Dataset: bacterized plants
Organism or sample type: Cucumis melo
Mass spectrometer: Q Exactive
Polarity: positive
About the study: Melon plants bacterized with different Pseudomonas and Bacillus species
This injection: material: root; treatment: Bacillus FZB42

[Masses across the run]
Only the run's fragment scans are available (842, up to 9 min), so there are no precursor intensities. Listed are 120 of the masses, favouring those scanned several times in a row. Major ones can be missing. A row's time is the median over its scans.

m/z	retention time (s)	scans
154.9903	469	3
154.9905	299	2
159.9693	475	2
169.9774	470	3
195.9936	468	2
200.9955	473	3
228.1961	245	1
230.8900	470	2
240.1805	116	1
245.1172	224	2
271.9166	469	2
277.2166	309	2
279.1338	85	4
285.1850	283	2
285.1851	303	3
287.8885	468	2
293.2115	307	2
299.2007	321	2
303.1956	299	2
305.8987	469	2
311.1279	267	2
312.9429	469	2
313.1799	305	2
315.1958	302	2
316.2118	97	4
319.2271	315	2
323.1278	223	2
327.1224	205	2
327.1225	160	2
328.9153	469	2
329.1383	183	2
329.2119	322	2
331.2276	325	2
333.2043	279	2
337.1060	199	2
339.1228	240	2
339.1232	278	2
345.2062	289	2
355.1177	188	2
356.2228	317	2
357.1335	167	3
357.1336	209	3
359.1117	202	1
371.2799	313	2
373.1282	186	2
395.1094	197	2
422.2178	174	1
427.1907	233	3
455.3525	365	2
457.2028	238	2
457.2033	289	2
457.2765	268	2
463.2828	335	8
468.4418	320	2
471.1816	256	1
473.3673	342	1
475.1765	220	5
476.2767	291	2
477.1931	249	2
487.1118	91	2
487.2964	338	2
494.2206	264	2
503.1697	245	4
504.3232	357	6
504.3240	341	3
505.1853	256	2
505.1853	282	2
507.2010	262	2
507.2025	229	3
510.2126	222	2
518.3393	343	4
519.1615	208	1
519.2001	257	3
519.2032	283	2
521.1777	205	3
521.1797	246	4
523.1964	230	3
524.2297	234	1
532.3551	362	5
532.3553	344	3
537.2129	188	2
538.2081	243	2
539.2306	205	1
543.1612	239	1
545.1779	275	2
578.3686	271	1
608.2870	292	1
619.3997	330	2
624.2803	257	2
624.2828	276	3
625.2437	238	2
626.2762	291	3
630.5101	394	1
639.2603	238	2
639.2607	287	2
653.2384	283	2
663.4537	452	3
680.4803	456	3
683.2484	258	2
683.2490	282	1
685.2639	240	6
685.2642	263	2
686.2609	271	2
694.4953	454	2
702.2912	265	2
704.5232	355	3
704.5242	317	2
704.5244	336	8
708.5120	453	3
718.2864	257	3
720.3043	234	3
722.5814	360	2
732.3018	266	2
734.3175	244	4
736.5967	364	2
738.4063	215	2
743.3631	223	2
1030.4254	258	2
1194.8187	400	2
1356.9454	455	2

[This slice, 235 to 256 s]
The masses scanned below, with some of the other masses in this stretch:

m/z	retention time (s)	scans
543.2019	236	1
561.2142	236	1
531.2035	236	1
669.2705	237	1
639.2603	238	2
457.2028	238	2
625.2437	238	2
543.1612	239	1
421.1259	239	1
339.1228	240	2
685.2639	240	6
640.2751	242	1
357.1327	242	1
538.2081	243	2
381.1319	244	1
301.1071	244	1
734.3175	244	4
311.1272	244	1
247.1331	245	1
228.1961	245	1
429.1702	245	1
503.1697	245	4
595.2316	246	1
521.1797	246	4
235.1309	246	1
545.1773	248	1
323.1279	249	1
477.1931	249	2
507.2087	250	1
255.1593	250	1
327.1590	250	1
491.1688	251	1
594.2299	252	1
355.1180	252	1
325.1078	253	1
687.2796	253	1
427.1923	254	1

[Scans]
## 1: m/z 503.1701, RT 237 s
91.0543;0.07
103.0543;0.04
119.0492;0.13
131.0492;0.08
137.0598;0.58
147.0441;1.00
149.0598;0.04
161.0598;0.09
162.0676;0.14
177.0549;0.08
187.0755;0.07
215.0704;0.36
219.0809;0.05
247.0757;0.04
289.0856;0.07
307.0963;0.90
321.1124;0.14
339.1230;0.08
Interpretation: Ion C29H27O8+, likely [M+H]+ of C29H26O8; structure open. Estimated probability 0.89.
Possible structures for C29H26O8 [M+H]+ (probability): COc1cc(C2Oc3c(OC)cc(C=CC=O)cc3C2COC(=O)C=Cc2ccc(O)cc2)ccc1O: 47%; something else: 53%
Annotated peaks: m/z 91.0543 C7H7+; m/z 103.0543 C8H7+; m/z 119.0492 C8H7O+; m/z 131.0492 C9H7O+; m/z 137.0598 C8H9O2+; m/z 147.0441 C9H7O2+; m/z 149.0598 C9H9O2+; m/z 161.0598 C10H9O2+; m/z 162.0676 C10H10O2+•; m/z 177.0549 C10H9O3+; m/z 187.0755 C12H11O2+; m/z 215.0704 C13H11O3+; m/z 219.0809 C16H11O+; m/z 247.0757 C17H11O2+; m/z 289.0856 C19H13O3+; m/z 307.0963 C19H15O4+; m/z 321.1124 C20H17O4+; m/z 339.1230 C20H19O5+

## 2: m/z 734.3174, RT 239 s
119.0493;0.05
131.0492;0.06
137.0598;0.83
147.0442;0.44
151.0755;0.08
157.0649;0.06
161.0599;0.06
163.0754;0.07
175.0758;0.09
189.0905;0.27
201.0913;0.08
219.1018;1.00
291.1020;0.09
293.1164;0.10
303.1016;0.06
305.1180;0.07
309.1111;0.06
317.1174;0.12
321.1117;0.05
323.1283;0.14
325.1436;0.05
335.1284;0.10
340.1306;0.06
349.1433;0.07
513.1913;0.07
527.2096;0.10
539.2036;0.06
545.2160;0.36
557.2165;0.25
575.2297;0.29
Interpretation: Ion C40H48NO12+, likely [M+NH4]+ of C40H44O12; structure open. Estimated probability 0.95.
Annotated peaks: m/z 119.0493 C8H7O+; m/z 131.0492 C9H7O+; m/z 137.0598 C8H9O2+; m/z 147.0442 C9H7O2+; m/z 151.0755 C9H11O2+; m/z 157.0649 C11H9O+; m/z 161.0599 C10H9O2+; m/z 163.0754 C10H11O2+; m/z 175.0758 C11H11O2+; m/z 189.0905 C12H13O2+; m/z 201.0913 C13H13O2+; m/z 219.1018 C13H15O3+; m/z 291.1020 C19H15O3+; m/z 293.1164 C19H17O3+; m/z 303.1016 C20H15O3+; m/z 305.1180 C20H17O3+; m/z 309.1111 C19H17O4+; m/z 317.1174 C21H17O3+; m/z 321.1117 C20H17O4+; m/z 323.1283 C20H19O4+; m/z 325.1436 C20H21O4+; m/z 335.1284 C21H19O4+; m/z 349.1433 C22H21O4+; m/z 513.1913 C31H29O7+; m/z 545.2160 C32H33O8+; m/z 557.2165 C33H33O8+; m/z 575.2297 C33H35O9+

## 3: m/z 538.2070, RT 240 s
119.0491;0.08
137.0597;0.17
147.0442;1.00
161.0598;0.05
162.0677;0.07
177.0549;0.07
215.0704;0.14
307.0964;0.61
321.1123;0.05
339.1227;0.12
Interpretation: Composition C29H32NO9+; not identified further. This ion alone may not settle the call. Estimated probability 0.91.
Annotated peaks: m/z 119.0491 C8H7O+; m/z 137.0597 C8H9O2+; m/z 147.0442 C9H7O2+; m/z 161.0598 C10H9O2+; m/z 177.0549 C10H9O3+; m/z 215.0704 C13H11O3+; m/z 307.0964 C19H15O4+; m/z 321.1123 C20H17O4+; m/z 339.1227 C20H19O5+

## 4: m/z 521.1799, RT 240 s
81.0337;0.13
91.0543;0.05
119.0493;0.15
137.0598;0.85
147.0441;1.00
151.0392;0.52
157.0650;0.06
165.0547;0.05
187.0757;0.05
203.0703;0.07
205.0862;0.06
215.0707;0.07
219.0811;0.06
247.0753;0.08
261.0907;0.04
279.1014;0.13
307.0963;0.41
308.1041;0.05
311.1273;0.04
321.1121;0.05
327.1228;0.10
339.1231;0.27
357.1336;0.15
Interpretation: Ion C29H29O9+, likely [M+H]+ of C29H28O9; structure open. Estimated probability 0.86.
Annotated peaks: m/z 81.0337 C5H5O+; m/z 91.0543 C7H7+; m/z 119.0493 C8H7O+; m/z 137.0598 C8H9O2+; m/z 147.0441 C9H7O2+; m/z 151.0392 C8H7O3+; m/z 157.0650 C11H9O+; m/z 165.0547 C9H9O3+; m/z 187.0757 C12H11O2+; m/z 203.0703 C12H11O3+; m/z 205.0862 C12H13O3+; m/z 215.0707 C13H11O3+; m/z 219.0811 C16H11O+; m/z 247.0753 C17H11O2+; m/z 261.0907 C18H13O2+; m/z 279.1014 C18H15O3+; m/z 307.0963 C19H15O4+; m/z 311.1273 C19H19O4+; m/z 321.1121 C20H17O4+; m/z 327.1228 C19H19O5+; m/z 339.1231 C20H19O5+; m/z 357.1336 C20H21O6+

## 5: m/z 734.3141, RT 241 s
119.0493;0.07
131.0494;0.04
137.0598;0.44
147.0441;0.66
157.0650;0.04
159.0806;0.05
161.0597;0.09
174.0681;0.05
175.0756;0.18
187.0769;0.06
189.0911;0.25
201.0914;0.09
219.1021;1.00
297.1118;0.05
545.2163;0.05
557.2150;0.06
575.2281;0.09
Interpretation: Ion C40H48NO12+, likely [M+NH4]+ of C40H44O12; structure open. Estimated probability 0.98.
Annotated peaks: m/z 119.0493 C8H7O+; m/z 131.0494 C9H7O+; m/z 137.0598 C8H9O2+; m/z 147.0441 C9H7O2+; m/z 157.0650 C11H9O+; m/z 159.0806 C11H11O+; m/z 161.0597 C10H9O2+; m/z 175.0756 C11H11O2+; m/z 189.0911 C12H13O2+; m/z 201.0914 C13H13O2+; m/z 219.1021 C13H15O3+; m/z 297.1118 C18H17O4+; m/z 545.2163 C32H33O8+; m/z 575.2281 C33H35O9+

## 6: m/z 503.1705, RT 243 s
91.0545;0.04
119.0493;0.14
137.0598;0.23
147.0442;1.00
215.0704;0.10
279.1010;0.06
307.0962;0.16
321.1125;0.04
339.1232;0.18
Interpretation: Elutes with scan 4, and together they fit one molecule, C29H28O9, as [M+H]+ there and [M+H-H2O]+ here. So this ion is probably C29H27O8+.
Possible structures for C29H26O8 [M+H]+ (probability): COc1cc(C2Oc3c(OC)cc(C=CC=O)cc3C2COC(=O)C=Cc2ccc(O)cc2)ccc1O: 47%; something else: 53%
Annotated peaks: m/z 91.0545 C7H7+; m/z 119.0493 C8H7O+; m/z 137.0598 C8H9O2+; m/z 147.0442 C9H7O2+; m/z 215.0704 C13H11O3+; m/z 279.1010 C18H15O3+; m/z 307.0962 C19H15O4+; m/z 321.1125 C20H17O4+; m/z 339.1232 C20H19O5+

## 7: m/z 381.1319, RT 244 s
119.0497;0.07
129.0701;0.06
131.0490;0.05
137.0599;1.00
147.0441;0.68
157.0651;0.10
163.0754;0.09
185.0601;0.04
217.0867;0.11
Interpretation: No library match. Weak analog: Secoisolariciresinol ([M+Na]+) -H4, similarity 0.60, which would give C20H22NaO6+. Tentative formulas, best first: C15H26O9P+, score 0.71; C16H22N4O5P+, score 0.11. The first would be C15H25O9P as [M+H]+. Assuming C15H26O9P+: peaks explained: 217.0867 C13H13O3+, 185.0601 C12H9O2+, 163.0754 C10H11O2+, 157.0651 C11H9O+, 147.0441 C9H7O2+, 137.0599 C8H9O2+, 131.0490 C9H7O+, 129.0701 C10H9+, 119.0497 C8H7O+.

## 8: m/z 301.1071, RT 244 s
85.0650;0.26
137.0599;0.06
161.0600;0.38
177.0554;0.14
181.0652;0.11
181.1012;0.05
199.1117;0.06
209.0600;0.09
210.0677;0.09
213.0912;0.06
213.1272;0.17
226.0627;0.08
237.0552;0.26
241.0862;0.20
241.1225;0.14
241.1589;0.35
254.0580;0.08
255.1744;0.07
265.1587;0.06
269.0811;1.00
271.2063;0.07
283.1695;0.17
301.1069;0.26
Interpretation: Best ion formula, uncertain: C17H17O5+. Estimated probability 0.83.
Annotated peaks: m/z 85.0650 C5H9O+; m/z 137.0599 C8H9O2+; m/z 161.0600 C10H9O2+; m/z 177.0554 C10H9O3+; m/z 181.0652 C13H9O+; m/z 181.1012 C14H13+; m/z 199.1117 C14H15O+; m/z 209.0600 C14H9O2+ (loss of C3H8O3); m/z 213.0912 C14H13O2+ (loss of C3H4O3); m/z 213.1272 C15H17O+ (loss of C2O4); m/z 237.0552 C15H9O3+; m/z 241.0862 C15H13O3+ (loss of C2H4O2); m/z 269.0811 C16H13O4+ (loss of CH4O); m/z 301.1069 precursor

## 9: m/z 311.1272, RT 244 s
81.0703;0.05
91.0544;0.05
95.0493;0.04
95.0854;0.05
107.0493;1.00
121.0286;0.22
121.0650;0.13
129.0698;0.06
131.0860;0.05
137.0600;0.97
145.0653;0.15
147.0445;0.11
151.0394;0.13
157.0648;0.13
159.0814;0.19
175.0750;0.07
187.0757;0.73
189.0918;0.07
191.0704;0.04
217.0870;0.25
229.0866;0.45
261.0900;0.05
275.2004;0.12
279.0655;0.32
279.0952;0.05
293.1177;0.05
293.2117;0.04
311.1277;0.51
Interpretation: Composition C19H19O4+; not identified further. Estimated probability 0.98.
Annotated peaks: m/z 81.0703 C6H9+; m/z 91.0544 C7H7+; m/z 95.0493 C6H7O+; m/z 95.0854 C7H11+; m/z 107.0493 C7H7O+; m/z 121.0286 C7H5O2+; m/z 121.0650 C8H9O+; m/z 129.0698 C10H9+; m/z 131.0860 C10H11+; m/z 137.0600 C8H9O2+; m/z 145.0653 C10H9O+; m/z 147.0445 C9H7O2+; m/z 151.0394 C8H7O3+; m/z 157.0648 C11H9O+; m/z 159.0814 C11H11O+; m/z 175.0750 C11H11O2+; m/z 187.0757 C12H11O2+; m/z 189.0918 C12H13O2+; m/z 191.0704 C11H11O3+; m/z 217.0870 C13H13O3+ (loss of C6H6O); m/z 229.0866 C14H13O3+ (loss of C5H6O); m/z 293.1177 C19H17O3+ (loss of H2O); m/z 311.1277 precursor

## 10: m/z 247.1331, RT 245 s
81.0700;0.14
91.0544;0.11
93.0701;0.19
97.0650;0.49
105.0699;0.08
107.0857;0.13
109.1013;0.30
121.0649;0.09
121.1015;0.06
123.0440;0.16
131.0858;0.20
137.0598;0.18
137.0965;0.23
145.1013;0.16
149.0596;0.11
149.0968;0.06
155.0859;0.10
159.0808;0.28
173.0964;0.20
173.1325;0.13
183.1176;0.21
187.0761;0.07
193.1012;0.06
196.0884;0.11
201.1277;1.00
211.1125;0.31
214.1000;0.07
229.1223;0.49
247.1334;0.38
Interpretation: Composition C15H19O3+; not identified further. Estimated probability 1.00.
Annotated peaks: m/z 81.0700 C6H9+; m/z 91.0544 C7H7+; m/z 93.0701 C7H9+; m/z 97.0650 C6H9O+; m/z 105.0699 C8H9+; m/z 107.0857 C8H11+; m/z 109.1013 C8H13+; m/z 121.0649 C8H9O+; m/z 121.1015 C9H13+; m/z 123.0440 C7H7O2+; m/z 131.0858 C10H11+; m/z 137.0598 C8H9O2+; m/z 137.0965 C9H13O+; m/z 145.1013 C11H13+; m/z 149.0596 C9H9O2+ (loss of C6H10O); m/z 149.0968 C10H13O+ (loss of C5H6O2); m/z 155.0859 C12H11+ (loss of C3H8O3); m/z 159.0808 C11H11O+ (loss of C4H8O2); m/z 173.0964 C12H13O+ (loss of C3H6O2); m/z 173.1325 C13H17+ (loss of C2H2O3); m/z 183.1176 C14H15+ (loss of CH2O2 + H2O); m/z 187.0761 C12H11O2+ (loss of C3H8O); m/z 193.1012 C15H13+ (loss of 3 H2O); m/z 196.0884 C14H12O+•; m/z 201.1277 C14H17O+ (loss of CH2O2); m/z 211.1125 C15H15O+ (loss of 2 H2O); m/z 229.1223 C15H17O2+ (loss of H2O); m/z 247.1334 precursor

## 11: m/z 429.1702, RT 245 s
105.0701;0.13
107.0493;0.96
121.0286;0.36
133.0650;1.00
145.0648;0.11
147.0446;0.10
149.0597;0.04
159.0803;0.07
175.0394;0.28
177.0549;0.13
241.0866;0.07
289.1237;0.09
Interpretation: Best ion formula, uncertain: C27H25O5+. Estimated probability 0.59.
Annotated peaks: m/z 105.0701 C8H9+; m/z 107.0493 C7H7O+; m/z 121.0286 C7H5O2+; m/z 133.0650 C9H9O+; m/z 145.0648 C10H9O+; m/z 147.0446 C9H7O2+; m/z 149.0597 C9H9O2+; m/z 159.0803 C11H11O+; m/z 175.0394 C10H7O3+; m/z 177.0549 C10H9O3+; m/z 241.0866 C15H13O3+; m/z 289.1237 C20H17O2+

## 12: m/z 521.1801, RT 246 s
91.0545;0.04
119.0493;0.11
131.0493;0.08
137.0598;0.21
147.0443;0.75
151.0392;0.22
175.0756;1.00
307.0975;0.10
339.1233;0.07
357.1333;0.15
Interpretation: Ion C29H29O9+, likely [M+H]+ of C29H28O9; structure open. Estimated probability 0.89.
Annotated peaks: m/z 91.0545 C7H7+; m/z 119.0493 C8H7O+; m/z 131.0493 C9H7O+; m/z 137.0598 C8H9O2+; m/z 147.0443 C9H7O2+; m/z 151.0392 C8H7O3+; m/z 175.0756 C11H11O2+; m/z 307.0975 C19H15O4+; m/z 339.1233 C20H19O5+; m/z 357.1333 C20H21O6+

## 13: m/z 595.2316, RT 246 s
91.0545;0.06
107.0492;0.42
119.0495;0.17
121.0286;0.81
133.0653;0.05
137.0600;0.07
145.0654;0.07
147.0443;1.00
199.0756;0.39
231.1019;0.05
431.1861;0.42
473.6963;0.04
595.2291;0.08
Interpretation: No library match. Tentative formulas, best first: C29H40O11P+, score 0.20; C36H35O8+, score 0.10; C34H36NaO8+, score 0.09. By mass alone: 107.0492 C7H7O+, 91.0545 C7H7+.

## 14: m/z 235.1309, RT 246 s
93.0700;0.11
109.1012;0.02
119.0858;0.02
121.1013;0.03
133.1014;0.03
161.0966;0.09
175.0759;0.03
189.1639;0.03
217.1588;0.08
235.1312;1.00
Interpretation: Composition C12H20NaO3+; not identified further. This ion alone may not settle the call. Estimated probability 0.97.
Annotated peaks: m/z 93.0700 C7H9+; m/z 109.1012 C8H13+; m/z 119.0858 C9H11+; m/z 121.1013 C9H13+; m/z 133.1014 C10H13+; m/z 161.0966 C11H13O+; m/z 235.1312 precursor

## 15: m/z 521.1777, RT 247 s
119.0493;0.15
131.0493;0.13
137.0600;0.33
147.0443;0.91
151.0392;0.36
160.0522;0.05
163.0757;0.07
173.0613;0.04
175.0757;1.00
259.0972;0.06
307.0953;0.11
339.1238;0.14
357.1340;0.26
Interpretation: Ion C29H29O9+, likely [M+H]+ of C29H28O9; structure open. Estimated probability 0.88.
Annotated peaks: m/z 119.0493 C8H7O+; m/z 131.0493 C9H7O+; m/z 137.0600 C8H9O2+; m/z 147.0443 C9H7O2+; m/z 151.0392 C8H7O3+; m/z 163.0757 C10H11O2+; m/z 175.0757 C11H11O2+; m/z 259.0972 C15H15O4+; m/z 339.1238 C20H19O5+; m/z 357.1340 C20H21O6+

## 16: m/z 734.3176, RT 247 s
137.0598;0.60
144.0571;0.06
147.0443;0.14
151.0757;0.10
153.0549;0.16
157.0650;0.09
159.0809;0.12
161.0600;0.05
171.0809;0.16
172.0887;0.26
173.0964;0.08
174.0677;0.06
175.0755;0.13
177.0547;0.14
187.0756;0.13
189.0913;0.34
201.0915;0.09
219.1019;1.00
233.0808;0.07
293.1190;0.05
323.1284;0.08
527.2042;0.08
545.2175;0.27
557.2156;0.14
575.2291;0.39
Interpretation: Ion C40H48NO12+, likely [M+NH4]+ of C40H44O12; structure open. Estimated probability 0.97.
Annotated peaks: m/z 137.0598 C8H9O2+; m/z 147.0443 C9H7O2+; m/z 151.0757 C9H11O2+; m/z 153.0549 C8H9O3+; m/z 157.0650 C11H9O+; m/z 159.0809 C11H11O+; m/z 161.0600 C10H9O2+; m/z 171.0809 C12H11O+; m/z 172.0887 C12H12O+•; m/z 173.0964 C12H13O+; m/z 175.0755 C11H11O2+; m/z 177.0547 C10H9O3+; m/z 187.0756 C12H11O2+; m/z 189.0913 C12H13O2+; m/z 201.0915 C13H13O2+; m/z 219.1019 C13H15O3+; m/z 233.0808 C13H13O4+; m/z 323.1284 C20H19O4+; m/z 545.2175 C32H33O8+; m/z 557.2156 C33H33O8+; m/z 575.2291 C33H35O9+

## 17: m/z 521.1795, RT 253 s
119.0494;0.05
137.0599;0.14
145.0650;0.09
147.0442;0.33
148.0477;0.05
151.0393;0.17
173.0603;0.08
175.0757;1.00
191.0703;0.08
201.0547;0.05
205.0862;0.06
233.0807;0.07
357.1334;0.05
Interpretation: Ion C29H29O9+, likely [M+H]+ of C29H28O9; structure open. Estimated probability 0.86.
Annotated peaks: m/z 119.0494 C8H7O+; m/z 137.0599 C8H9O2+; m/z 145.0650 C10H9O+; m/z 147.0442 C9H7O2+; m/z 151.0393 C8H7O3+; m/z 173.0603 C11H9O2+; m/z 175.0757 C11H11O2+; m/z 191.0703 C11H11O3+; m/z 201.0547 C12H9O3+; m/z 205.0862 C12H13O3+; m/z 233.0807 C13H13O4+; m/z 357.1334 C20H21O6+

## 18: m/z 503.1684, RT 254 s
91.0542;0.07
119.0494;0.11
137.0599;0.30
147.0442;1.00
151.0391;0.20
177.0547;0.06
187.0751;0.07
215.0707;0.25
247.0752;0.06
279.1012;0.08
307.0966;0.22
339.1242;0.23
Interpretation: This mass peaks at the same time as that of scan 4, and the two masses fit one molecule, C29H28O9, as [M+H]+ there and [M+H-H2O]+ here. The ion is then C29H27O8+.
Possible structures for C29H26O8 [M+H]+ (probability): COc1cc(C2Oc3c(OC)cc(C=CC=O)cc3C2COC(=O)C=Cc2ccc(O)cc2)ccc1O: 47%; something else: 53%
Annotated peaks: m/z 91.0542 C7H7+; m/z 119.0494 C8H7O+; m/z 137.0599 C8H9O2+; m/z 147.0442 C9H7O2+; m/z 151.0391 C8H7O3+; m/z 177.0547 C10H9O3+; m/z 187.0751 C12H11O2+; m/z 215.0707 C13H11O3+; m/z 247.0752 C17H11O2+; m/z 279.1012 C18H15O3+; m/z 307.0966 C19H15O4+; m/z 339.1242 C20H19O5+

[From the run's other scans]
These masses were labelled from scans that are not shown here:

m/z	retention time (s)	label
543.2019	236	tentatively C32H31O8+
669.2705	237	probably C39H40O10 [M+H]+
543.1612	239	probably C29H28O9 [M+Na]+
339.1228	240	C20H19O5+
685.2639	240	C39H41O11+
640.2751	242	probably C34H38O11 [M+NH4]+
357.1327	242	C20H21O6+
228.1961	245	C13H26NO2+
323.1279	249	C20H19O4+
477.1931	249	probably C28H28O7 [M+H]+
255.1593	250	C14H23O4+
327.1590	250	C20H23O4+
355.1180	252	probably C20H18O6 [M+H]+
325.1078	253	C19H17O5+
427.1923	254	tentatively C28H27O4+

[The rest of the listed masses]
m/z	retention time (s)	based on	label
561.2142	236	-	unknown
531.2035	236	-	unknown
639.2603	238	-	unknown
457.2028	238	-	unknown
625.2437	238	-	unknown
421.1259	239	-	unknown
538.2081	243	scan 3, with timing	probably [M+NH4]+ of the molecule that gives 521.1797 (C29H28O9)
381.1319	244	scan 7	unknown
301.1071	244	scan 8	tentatively C17H17O5+
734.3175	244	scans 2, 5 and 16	probably C40H44O12 [M+NH4]+
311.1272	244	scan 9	C19H19O4+
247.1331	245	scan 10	C15H19O3+
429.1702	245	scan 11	tentatively C27H25O5+
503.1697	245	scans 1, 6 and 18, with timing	probably [M+H-H2O]+ of the molecule that gives 521.1797 (C29H28O9)
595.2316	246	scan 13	unknown
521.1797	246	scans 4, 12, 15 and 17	probably C29H28O9 [M+H]+
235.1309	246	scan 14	probably C12H20NaO3+
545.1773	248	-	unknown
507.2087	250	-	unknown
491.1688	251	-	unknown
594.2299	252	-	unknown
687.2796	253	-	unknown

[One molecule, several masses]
- At 246 s, 3 masses probably come from one molecule, C29H28O9: 521.1797 [M+H]+, 538.2081 [M+NH4]+ and 503.1697 [M+H-H2O]+.